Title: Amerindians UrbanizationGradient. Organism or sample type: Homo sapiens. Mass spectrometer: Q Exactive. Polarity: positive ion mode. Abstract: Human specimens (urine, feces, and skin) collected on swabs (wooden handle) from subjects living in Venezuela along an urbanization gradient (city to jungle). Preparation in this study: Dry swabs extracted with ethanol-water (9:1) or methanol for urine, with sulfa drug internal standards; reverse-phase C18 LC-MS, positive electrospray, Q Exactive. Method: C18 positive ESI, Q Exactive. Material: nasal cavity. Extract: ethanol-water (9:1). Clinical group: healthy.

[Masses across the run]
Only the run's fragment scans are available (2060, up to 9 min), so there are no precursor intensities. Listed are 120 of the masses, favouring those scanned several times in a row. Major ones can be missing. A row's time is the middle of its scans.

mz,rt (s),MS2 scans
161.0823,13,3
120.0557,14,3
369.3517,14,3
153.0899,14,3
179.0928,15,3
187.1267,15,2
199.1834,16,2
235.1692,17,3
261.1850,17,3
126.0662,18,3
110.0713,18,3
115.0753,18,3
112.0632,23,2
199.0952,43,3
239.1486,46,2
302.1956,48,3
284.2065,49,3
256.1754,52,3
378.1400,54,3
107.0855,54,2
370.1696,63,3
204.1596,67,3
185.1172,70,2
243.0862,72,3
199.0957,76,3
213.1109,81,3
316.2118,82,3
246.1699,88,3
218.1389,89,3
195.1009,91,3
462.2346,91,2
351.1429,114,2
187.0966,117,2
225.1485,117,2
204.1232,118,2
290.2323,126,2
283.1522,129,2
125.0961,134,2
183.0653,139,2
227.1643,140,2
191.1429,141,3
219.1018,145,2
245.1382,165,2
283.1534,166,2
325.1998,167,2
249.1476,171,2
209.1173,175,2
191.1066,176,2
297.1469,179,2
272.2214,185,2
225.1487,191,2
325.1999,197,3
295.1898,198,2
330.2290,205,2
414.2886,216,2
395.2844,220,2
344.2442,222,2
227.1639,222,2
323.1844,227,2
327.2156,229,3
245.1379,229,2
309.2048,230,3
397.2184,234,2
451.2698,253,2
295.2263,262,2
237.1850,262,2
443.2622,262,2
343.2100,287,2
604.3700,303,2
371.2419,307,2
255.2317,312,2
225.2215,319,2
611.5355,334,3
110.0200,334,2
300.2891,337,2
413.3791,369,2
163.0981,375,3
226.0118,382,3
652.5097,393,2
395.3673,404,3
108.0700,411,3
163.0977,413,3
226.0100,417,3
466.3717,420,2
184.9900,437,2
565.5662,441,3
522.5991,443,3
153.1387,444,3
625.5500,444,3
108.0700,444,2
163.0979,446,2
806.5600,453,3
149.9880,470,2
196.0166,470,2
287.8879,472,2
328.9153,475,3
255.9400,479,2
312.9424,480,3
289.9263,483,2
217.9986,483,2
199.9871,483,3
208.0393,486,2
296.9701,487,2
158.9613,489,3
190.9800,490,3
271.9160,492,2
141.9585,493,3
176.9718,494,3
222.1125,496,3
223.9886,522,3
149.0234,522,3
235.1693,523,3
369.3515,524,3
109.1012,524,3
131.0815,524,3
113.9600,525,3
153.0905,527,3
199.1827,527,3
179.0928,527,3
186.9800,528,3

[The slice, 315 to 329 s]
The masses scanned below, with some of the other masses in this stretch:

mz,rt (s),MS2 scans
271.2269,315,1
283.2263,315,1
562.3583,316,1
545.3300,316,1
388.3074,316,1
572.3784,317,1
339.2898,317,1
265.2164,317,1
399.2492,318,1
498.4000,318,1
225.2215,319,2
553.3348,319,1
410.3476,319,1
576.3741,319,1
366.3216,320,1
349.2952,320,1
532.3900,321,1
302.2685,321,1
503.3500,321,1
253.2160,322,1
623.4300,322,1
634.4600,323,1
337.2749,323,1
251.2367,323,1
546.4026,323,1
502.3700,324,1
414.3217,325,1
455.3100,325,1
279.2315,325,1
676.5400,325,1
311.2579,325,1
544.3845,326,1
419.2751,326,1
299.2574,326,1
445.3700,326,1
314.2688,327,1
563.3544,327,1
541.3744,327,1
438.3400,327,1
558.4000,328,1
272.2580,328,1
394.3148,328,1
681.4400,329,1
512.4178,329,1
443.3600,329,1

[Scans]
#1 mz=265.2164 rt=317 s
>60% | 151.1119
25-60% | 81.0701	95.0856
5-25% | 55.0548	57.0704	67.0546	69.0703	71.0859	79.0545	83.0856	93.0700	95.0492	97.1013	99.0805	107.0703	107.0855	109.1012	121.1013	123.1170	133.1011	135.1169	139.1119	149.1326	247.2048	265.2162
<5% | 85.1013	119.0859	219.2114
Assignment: Composition C17H29O2+; not identified further. (p = 0.99).
Fragment ions:
55.0548 = C4H7+
57.0704 = C4H9+
67.0546 = C5H7+
69.0703 = C5H9+
71.0859 = C5H11+
79.0545 = C6H7+
81.0701 = C6H9+
83.0856 = C6H11+
85.1013 = C6H13+
93.0700 = C7H9+
95.0492 = C6H7O+
95.0856 = C7H11+
97.1013 = C7H13+
99.0805 = C6H11O+
107.0855 = C8H11+
109.1012 = C8H13+
119.0859 = C9H11+
123.1170 = C9H15+
135.1169 = C10H15+
139.1119 = C9H15O+
149.1326 = C11H17+
151.1119 = C10H15O+
219.2114 = C16H27+ loss of CH2O2
247.2048 = C17H27O+ loss of H2O
265.2162 = C17H29O2+ precursor

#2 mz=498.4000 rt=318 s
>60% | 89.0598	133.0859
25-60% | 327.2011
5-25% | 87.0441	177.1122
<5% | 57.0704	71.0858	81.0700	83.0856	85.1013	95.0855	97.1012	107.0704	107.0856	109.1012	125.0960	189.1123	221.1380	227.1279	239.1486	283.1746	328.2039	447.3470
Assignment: Ion C25H56NO8+, likely [M+NH4]+ of C25H52O8; structure open. (p = 0.95).
Ranked candidates for C25H52O8 [M+NH4]+:
CCCCCCCCCCCOCCOCCOCCOCCOCCOCCOCCO, p=0.10
CCCCCCCCCC(C)OCCOCCOCCOCCOCCOCCOCCO (in silico), p=0.03
not listed, p=0.87
Fragment ions:
87.0441 = C4H7O2+
89.0598 = C4H9O2+
177.1122 = C8H17O4+
327.2011 = C14H31O8+

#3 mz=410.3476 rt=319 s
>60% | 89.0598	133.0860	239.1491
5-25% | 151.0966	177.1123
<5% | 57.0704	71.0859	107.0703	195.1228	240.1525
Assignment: Ion C21H48NO6+, likely [M+NH4]+ of C21H44O6; structure open. (p = 0.99). Class: Organooxygen compounds.
Ranked candidates for C21H44O6 [M+NH4]+:
2-[2-[2-[2-(2-undecoxyethoxy)ethoxy]ethoxy]ethoxy]ethanol, CCCCCCCCCCCOCCOCCOCCOCCOCCO, p=0.43
CCCCCCCCCC(C)OCCOCCOCCOCCOCCO, p=0.19
CCCCCCCCC(CC)OCCOCCOCCOCCOCCO, p=0.06
not listed, p=0.32
Fragment ions:
151.0966 = C6H15O4+
195.1228 = C8H19O5+
239.1491 = C10H23O6+

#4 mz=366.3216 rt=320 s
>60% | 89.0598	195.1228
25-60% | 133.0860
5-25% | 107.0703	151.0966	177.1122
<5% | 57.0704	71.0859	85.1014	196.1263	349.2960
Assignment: Ion C19H44NO5+, likely [M+NH4]+ of C19H40O5; structure open. (p = 0.99).
Ranked candidates for C19H40O5 [M+NH4]+:
2-[2-[2-(2-undecoxyethoxy)ethoxy]ethoxy]ethanol, CCCCCCCCCCCOCCOCCOCCOCCO, p=0.49
not listed, p=0.51
Fragment ions:
107.0703 = C4H11O3+
151.0966 = C6H15O4+
195.1228 = C8H19O5+

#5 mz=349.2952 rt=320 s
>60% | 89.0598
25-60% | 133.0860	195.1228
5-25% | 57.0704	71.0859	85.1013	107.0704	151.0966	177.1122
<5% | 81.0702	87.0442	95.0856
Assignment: Comes out with scan 4, and together they fit one molecule, C19H40O5, as [M+NH4]+ there and [M+H]+ here. So this ion is probably C19H41O5+.
Fragment ions:
57.0704 = C4H9+
71.0859 = C5H11+
85.1013 = C6H13+
107.0704 = C4H11O3+
151.0966 = C6H15O4+
195.1228 = C8H19O5+

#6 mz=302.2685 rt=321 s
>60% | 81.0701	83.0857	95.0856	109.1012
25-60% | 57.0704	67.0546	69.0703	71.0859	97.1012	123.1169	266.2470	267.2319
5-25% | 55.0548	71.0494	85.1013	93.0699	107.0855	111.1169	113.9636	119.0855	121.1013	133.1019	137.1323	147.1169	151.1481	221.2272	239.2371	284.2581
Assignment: Composition C17H36NO3+; not identified further. (p = 0.98).
Fragment ions:
55.0548 = C4H7+
57.0704 = C4H9+
67.0546 = C5H7+
69.0703 = C5H9+
71.0494 = C4H7O+
71.0859 = C5H11+
81.0701 = C6H9+
83.0857 = C6H11+
85.1013 = C6H13+
93.0699 = C7H9+
95.0856 = C7H11+
97.1012 = C7H13+
107.0855 = C8H11+
109.1012 = C8H13+
111.1169 = C8H15+
119.0855 = C9H11+
123.1169 = C9H15+
137.1323 = C10H17+
147.1169 = C11H15+
151.1481 = C11H19+
221.2272 = C16H29+
239.2371 = C16H31O+ loss of CH5NO2
266.2470 = C17H32NO+ loss of 2 H2O
267.2319 = C17H31O2+ loss of H2O + NH3
284.2581 = C17H34NO2+ loss of H2O

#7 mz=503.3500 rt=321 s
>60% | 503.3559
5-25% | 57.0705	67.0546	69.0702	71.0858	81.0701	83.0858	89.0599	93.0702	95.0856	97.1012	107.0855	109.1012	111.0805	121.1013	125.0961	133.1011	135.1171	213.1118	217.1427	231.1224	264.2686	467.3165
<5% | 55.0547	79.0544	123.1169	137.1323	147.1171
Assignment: By mass alone: 147.1171 C11H15+, 137.1323 C10H17+, 135.1171 C10H15+, 123.1169 C9H15+, 109.1012 C8H13+, 107.0855 C8H11+, 97.1012 C7H13+, 95.0856 C7H11+, 93.0702 C7H9+, 89.0599 C4H9O2+, 83.0858 C6H11+, 81.0701 C6H9+, 79.0544 C6H7+, 71.0858 C5H11+, 69.0702 C5H9+, 67.0546 C5H7+, 57.0705 C4H9+, 55.0547 C4H7+. Commonly read as 89.0599 (polyethylene glycol unit), though other structures fit.

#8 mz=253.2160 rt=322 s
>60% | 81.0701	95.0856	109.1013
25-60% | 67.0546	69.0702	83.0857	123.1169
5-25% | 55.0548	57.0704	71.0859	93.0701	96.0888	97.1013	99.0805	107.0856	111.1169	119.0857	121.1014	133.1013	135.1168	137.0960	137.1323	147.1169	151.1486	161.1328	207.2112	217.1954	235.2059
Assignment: Composition C16H29O2+; not identified further. (p = 1.00).
Fragment ions:
55.0548 = C4H7+
57.0704 = C4H9+
67.0546 = C5H7+
69.0702 = C5H9+
71.0859 = C5H11+
81.0701 = C6H9+
83.0857 = C6H11+
93.0701 = C7H9+
95.0856 = C7H11+
97.1013 = C7H13+
99.0805 = C6H11O+
107.0856 = C8H11+
109.1013 = C8H13+
111.1169 = C8H15+
119.0857 = C9H11+
123.1169 = C9H15+
135.1168 = C10H15+
137.0960 = C9H13O+
137.1323 = C10H17+
151.1486 = C11H19+
207.2112 = C15H27+ loss of CH2O2
217.1954 = C16H25+ loss of 2 H2O
235.2059 = C16H27O+ loss of H2O

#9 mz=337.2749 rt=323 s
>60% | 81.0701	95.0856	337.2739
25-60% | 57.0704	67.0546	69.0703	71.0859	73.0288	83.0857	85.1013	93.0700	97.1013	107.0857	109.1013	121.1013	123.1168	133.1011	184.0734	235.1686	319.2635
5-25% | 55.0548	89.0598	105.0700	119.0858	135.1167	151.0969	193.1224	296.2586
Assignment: Tentatively the lipid MG 18:2 (C21H38O4, [M+H-H2O]+). (p = 0.67).
Fragment ions:
55.0548 = C4H7+
57.0704 = C4H9+
67.0546 = C5H7+
69.0703 = C5H9+
71.0859 = C5H11+
73.0288 = C3H5O2+
81.0701 = C6H9+
83.0857 = C6H11+
85.1013 = C6H13+
93.0700 = C7H9+
95.0856 = C7H11+
97.1013 = C7H13+
105.0700 = C8H9+
107.0857 = C8H11+
109.1013 = C8H13+
119.0858 = C9H11+
123.1168 = C9H15+
135.1167 = C10H15+
193.1224 = C12H17O2+
235.1686 = C15H23O2+
319.2635 = C21H35O2+ loss of H2O
337.2739 = C21H37O3+ precursor

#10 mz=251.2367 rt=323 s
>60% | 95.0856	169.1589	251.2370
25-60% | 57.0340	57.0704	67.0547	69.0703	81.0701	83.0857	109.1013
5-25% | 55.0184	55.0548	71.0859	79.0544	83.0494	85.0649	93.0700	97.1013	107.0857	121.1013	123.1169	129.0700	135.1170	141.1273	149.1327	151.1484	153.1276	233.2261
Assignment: Composition C17H31O+; not identified further. (p = 1.00).
Fragment ions:
55.0184 = C3H3O+
55.0548 = C4H7+
57.0340 = C3H5O+
57.0704 = C4H9+
67.0547 = C5H7+
69.0703 = C5H9+
71.0859 = C5H11+
79.0544 = C6H7+
81.0701 = C6H9+
83.0494 = C5H7O+
83.0857 = C6H11+
85.0649 = C5H9O+
93.0700 = C7H9+
95.0856 = C7H11+
97.1013 = C7H13+
107.0857 = C8H11+
109.1013 = C8H13+
123.1169 = C9H15+
135.1170 = C10H15+
141.1273 = C9H17O+
149.1327 = C11H17+
151.1484 = C11H19+
153.1276 = C10H17O+ loss of C7H14
169.1589 = C11H21O+ loss of C6H10
233.2261 = C17H29+ loss of H2O
251.2370 = C17H31O+ precursor

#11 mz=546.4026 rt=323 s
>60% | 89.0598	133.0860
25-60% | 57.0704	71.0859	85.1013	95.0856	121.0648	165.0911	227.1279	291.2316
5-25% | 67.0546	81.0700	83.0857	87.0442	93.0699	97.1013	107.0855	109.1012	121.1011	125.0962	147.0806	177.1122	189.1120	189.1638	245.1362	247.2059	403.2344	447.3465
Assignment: Ion C29H56NO8+, likely [M+NH4]+ of C29H52O8; structure open. (p = 0.91).
Ranked candidates for C29H52O8 [M+NH4]+:
CCCCCCCCCc1ccc(OCCOCCOCCOCCOCCOCCOCCO)cc1, p=0.55
CCCCCCC(C)(C)c1ccc(OCCOCCOCCOCCOCCOCCOCCO)cc1, p=0.09
CCC(C)CCC(CC)c1ccc(OCCOCCOCCOCCOCCOCCOCCO)cc1, p=0.04
not listed, p=0.32
Fragment ions:
57.0704 = C4H9+
67.0546 = C5H7+
71.0859 = C5H11+
81.0700 = C6H9+
83.0857 = C6H11+
85.1013 = C6H13+
87.0442 = C4H7O2+
93.0699 = C7H9+
95.0856 = C7H11+
97.1013 = C7H13+
107.0855 = C8H11+
109.1012 = C8H13+
121.0648 = C8H9O+
147.0806 = C10H11O+
165.0911 = C10H13O2+
189.1120 = C9H17O4+
189.1638 = C14H21+
227.1279 = C12H19O4+
247.2059 = C17H27O+
291.2316 = C19H31O2+
403.2344 = C20H35O8+
447.3465 = C28H47O4+

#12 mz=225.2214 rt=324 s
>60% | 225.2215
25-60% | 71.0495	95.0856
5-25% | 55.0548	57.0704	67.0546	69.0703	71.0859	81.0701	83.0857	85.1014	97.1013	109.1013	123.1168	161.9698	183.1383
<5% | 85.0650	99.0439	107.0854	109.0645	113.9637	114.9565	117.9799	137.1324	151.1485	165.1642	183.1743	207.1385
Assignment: Composition C15H29O+; not identified further. (p = 1.00).
Ranked candidates:
pentadec-2-en-4-one, CC=CC(=O)CCCCCCCCCCC as [M+H]+, p=0.08
2-hydroxypentadecan-4-one, CCCCCCCCCCCC(=O)CC(C)O as [M+H-H2O]+, p=0.04
1-hydroxypentadecan-4-one, CCCCCCCCCCCC(=O)CCCO as [M+H-H2O]+, p=0.03
pentadec-3-en-2-one, CCCCCCCCCCCC=CC(C)=O as [M+H]+, p=0.03
not listed, p=0.82
Fragment ions:
55.0548 = C4H7+
57.0704 = C4H9+
67.0546 = C5H7+
69.0703 = C5H9+
71.0495 = C4H7O+
71.0859 = C5H11+
81.0701 = C6H9+
83.0857 = C6H11+
85.0650 = C5H9O+
85.1014 = C6H13+
95.0856 = C7H11+
97.1013 = C7H13+
107.0854 = C8H11+
109.1013 = C8H13+
123.1168 = C9H15+
137.1324 = C10H17+ loss of C5H12O
151.1485 = C11H19+ loss of C4H10O
165.1642 = C12H21+ loss of C3H8O
183.1743 = C12H23O+ loss of C3H6
225.2215 = C15H29O+ precursor

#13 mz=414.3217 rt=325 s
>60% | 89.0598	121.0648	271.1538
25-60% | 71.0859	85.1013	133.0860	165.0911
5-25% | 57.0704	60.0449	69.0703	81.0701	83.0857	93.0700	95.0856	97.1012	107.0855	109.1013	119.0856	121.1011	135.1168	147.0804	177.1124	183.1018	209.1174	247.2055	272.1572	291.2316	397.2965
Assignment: Composition C23H44NO5+; not identified further. (p = 1.00).
Fragment ions:
57.0704 = C4H9+
69.0703 = C5H9+
71.0859 = C5H11+
81.0701 = C6H9+
83.0857 = C6H11+
85.1013 = C6H13+
93.0700 = C7H9+
95.0856 = C7H11+
97.1012 = C7H13+
107.0855 = C8H11+
109.1013 = C8H13+
119.0856 = C9H11+
121.0648 = C8H9O+
135.1168 = C10H15+
147.0804 = C10H11O+
165.0911 = C10H13O2+
183.1018 = C10H15O3+
209.1174 = C12H17O3+
271.1538 = C14H23O5+
397.2965 = C23H41O5+ loss of NH3

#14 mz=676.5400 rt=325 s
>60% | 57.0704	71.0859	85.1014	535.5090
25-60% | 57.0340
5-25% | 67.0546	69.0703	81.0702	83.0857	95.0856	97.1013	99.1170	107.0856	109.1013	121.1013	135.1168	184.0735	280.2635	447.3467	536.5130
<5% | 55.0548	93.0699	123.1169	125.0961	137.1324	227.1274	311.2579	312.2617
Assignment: By mass alone: 135.1168 C10H15+, 109.1013 C8H13+, 107.0856 C8H11+, 99.1170 C7H15+, 97.1013 C7H13+, 95.0856 C7H11+, 85.1014 C6H13+, 83.0857 C6H11+, 81.0702 C6H9+, 71.0859 C5H11+, 69.0703 C5H9+, 67.0546 C5H7+, 57.0704 C4H9+, 57.0340 C3H5O+.

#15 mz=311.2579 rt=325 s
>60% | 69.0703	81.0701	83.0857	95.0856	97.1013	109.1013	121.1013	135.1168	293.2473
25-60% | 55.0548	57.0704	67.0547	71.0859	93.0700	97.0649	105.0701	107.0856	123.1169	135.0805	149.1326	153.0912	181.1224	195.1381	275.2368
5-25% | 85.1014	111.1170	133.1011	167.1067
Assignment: Composition C19H35O3+; not identified further. (p = 1.00).
Fragment ions:
55.0548 = C4H7+
57.0704 = C4H9+
67.0547 = C5H7+
69.0703 = C5H9+
71.0859 = C5H11+
81.0701 = C6H9+
83.0857 = C6H11+
85.1014 = C6H13+
93.0700 = C7H9+
95.0856 = C7H11+
97.0649 = C6H9O+
97.1013 = C7H13+
105.0701 = C8H9+
107.0856 = C8H11+
109.1013 = C8H13+
111.1170 = C8H15+
123.1169 = C9H15+
135.0805 = C9H11O+
135.1168 = C10H15+
149.1326 = C11H17+
153.0912 = C9H13O2+
167.1067 = C10H15O2+
181.1224 = C11H17O2+
195.1381 = C12H19O2+
275.2368 = C19H31O+ loss of 2 H2O
293.2473 = C19H33O2+ loss of H2O

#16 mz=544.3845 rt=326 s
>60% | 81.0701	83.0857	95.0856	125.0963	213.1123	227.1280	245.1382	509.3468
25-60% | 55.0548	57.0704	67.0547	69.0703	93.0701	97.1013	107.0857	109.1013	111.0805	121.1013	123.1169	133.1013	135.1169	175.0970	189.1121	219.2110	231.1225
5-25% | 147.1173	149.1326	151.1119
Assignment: Formula candidates: C29H54NO8+, score 0.46. Neutral losses: H2O + NH3 to 509.3468. By mass alone: 149.1326 C11H17+, 147.1173 C11H15+, 135.1169 C10H15+, 123.1169 C9H15+, 109.1013 C8H13+, 107.0857 C8H11+, 97.1013 C7H13+, 95.0856 C7H11+, 93.0701 C7H9+, 83.0857 C6H11+, 81.0701 C6H9+, 69.0703 C5H9+, 67.0547 C5H7+, 57.0704 C4H9+, 55.0548 C4H7+.

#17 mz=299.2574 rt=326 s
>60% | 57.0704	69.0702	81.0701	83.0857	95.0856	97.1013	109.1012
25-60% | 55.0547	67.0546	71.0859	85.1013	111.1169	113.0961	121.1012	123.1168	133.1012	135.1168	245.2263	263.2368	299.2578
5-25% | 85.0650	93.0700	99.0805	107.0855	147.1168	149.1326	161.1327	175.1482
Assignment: Composition C18H35O3+; not identified further. (p = 1.00).
Fragment ions:
55.0547 = C4H7+
57.0704 = C4H9+
67.0546 = C5H7+
69.0702 = C5H9+
71.0859 = C5H11+
81.0701 = C6H9+
83.0857 = C6H11+
85.0650 = C5H9O+
85.1013 = C6H13+
93.0700 = C7H9+
95.0856 = C7H11+
97.1013 = C7H13+
99.0805 = C6H11O+
107.0855 = C8H11+
109.1012 = C8H13+
111.1169 = C8H15+
113.0961 = C7H13O+
123.1168 = C9H15+
135.1168 = C10H15+
147.1168 = C11H15+
149.1326 = C11H17+
161.1327 = C12H17+
245.2263 = C18H29+ loss of 3 H2O
263.2368 = C18H31O+ loss of 2 H2O
299.2578 = C18H35O3+ precursor

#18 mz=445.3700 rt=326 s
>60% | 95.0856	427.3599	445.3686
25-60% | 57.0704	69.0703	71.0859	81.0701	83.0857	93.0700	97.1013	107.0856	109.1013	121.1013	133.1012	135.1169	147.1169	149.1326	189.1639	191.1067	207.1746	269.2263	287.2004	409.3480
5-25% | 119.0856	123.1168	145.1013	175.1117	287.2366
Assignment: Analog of Ergosterol peroxide (CC(C)C(C)C=CC(C)C1CCC2C1(C)CCC1C23C=CC2(CC(O)CCC12C)OO3); mass difference +16.0313, +CH4. Formula C29H48O3, [M+H]+. The link is tentative.
Fragment ions:
57.0704 = C4H9+
69.0703 = C5H9+
71.0859 = C5H11+
81.0701 = C6H9+
83.0857 = C6H11+
93.0700 = C7H9+
95.0856 = C7H11+
97.1013 = C7H13+
107.0856 = C8H11+
109.1013 = C8H13+
119.0856 = C9H11+
123.1168 = C9H15+
135.1169 = C10H15+
145.1013 = C11H13+
147.1169 = C11H15+
149.1326 = C11H17+
175.1117 = C12H15O+
189.1639 = C14H21+
191.1067 = C12H15O2+
409.3480 = C29H45O+ loss of 2 H2O
427.3599 = C29H47O2+ loss of H2O
445.3686 = C29H49O3+ precursor

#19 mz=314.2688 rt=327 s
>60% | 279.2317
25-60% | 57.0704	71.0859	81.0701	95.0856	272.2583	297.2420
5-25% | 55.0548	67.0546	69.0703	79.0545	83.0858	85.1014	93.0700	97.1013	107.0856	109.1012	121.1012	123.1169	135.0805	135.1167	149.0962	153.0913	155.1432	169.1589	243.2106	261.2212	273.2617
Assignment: Composition C18H36NO3+; not identified further. (p = 1.00).
Fragment ions:
55.0548 = C4H7+
57.0704 = C4H9+
67.0546 = C5H7+
69.0703 = C5H9+
71.0859 = C5H11+
79.0545 = C6H7+
81.0701 = C6H9+
83.0858 = C6H11+
85.1014 = C6H13+
93.0700 = C7H9+
95.0856 = C7H11+
97.1013 = C7H13+
107.0856 = C8H11+
109.1012 = C8H13+
123.1169 = C9H15+
135.0805 = C9H11O+
135.1167 = C10H15+
149.0962 = C10H13O+
153.0913 = C9H13O2+
155.1432 = C10H19O+
169.1589 = C11H21O+
243.2106 = C18H27+
261.2212 = C18H29O+ loss of 2 H2O + NH3
272.2583 = C16H34NO2+ loss of C2H2O
279.2317 = C18H31O2+ loss of H2O + NH3
297.2420 = C18H33O3+ loss of NH3

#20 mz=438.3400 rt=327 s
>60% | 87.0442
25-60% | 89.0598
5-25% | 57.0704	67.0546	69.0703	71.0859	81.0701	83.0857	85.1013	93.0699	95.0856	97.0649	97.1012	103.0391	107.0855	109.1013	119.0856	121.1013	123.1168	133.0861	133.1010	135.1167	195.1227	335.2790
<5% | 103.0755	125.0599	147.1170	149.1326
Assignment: Formula candidates: C22H48NO7+, score 0.25. By mass alone: 135.1167 C10H15+, 123.1168 C9H15+, 119.0856 C9H11+, 109.1013 C8H13+, 107.0855 C8H11+, 103.0391 C4H7O3+, 97.1012 C7H13+, 95.0856 C7H11+, 93.0699 C7H9+, 89.0598 C4H9O2+, 87.0442 C4H7O2+, 85.1013 C6H13+, 83.0857 C6H11+, 81.0701 C6H9+, 71.0859 C5H11+, 69.0703 C5H9+, 67.0546 C5H7+, 57.0704 C4H9+. Commonly read as 89.0598 (polyethylene glycol unit), though other structures fit.

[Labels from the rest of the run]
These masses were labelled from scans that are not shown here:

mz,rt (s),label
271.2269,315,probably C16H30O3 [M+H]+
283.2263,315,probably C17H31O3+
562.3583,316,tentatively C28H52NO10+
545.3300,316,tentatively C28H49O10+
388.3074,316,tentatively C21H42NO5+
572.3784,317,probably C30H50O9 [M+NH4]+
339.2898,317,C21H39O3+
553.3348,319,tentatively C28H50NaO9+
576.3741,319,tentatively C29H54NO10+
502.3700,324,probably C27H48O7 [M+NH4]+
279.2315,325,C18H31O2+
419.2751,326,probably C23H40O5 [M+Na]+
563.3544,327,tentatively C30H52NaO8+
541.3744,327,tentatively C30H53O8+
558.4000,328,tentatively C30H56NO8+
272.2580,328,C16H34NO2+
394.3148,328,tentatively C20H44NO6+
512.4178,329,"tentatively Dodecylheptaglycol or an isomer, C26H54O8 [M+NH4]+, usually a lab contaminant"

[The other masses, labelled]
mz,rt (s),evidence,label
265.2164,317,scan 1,C17H29O2+
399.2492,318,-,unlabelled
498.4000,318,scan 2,probably C25H52O8 [M+NH4]+
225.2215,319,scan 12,C15H29O+
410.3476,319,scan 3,probably C21H44O6 [M+NH4]+
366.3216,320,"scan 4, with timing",probably [M+NH4]+ of the molecule that gives 349.2952 (C19H40O5)
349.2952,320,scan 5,probably C19H40O5 [M+H]+
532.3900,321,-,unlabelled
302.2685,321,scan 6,C17H36NO3+
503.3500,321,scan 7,unlabelled
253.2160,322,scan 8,C16H29O2+
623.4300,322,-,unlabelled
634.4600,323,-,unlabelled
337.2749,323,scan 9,"tentatively MG 18:2, C21H38O4 [M+H-H2O]+"
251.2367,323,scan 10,C17H31O+
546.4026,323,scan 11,probably C29H52O8 [M+NH4]+
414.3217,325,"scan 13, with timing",probably [M+NH4]+ of the molecule that gives 419.2751 (C23H40O5)
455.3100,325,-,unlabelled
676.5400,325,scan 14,unlabelled
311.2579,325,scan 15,C19H35O3+
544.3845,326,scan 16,unlabelled
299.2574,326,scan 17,C18H35O3+
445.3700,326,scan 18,probably C29H48O3 [M+H]+
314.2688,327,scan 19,C18H36NO3+
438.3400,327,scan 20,unlabelled
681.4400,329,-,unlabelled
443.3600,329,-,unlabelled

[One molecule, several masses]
- At 320 s, 2 masses probably come from one molecule, C19H40O5: 349.2952 [M+H]+ and 366.3216 [M+NH4]+.
- At 326 s, 2 masses probably come from one molecule, C23H40O5: 419.2751 [M+Na]+ and 414.3217 [M+NH4]+.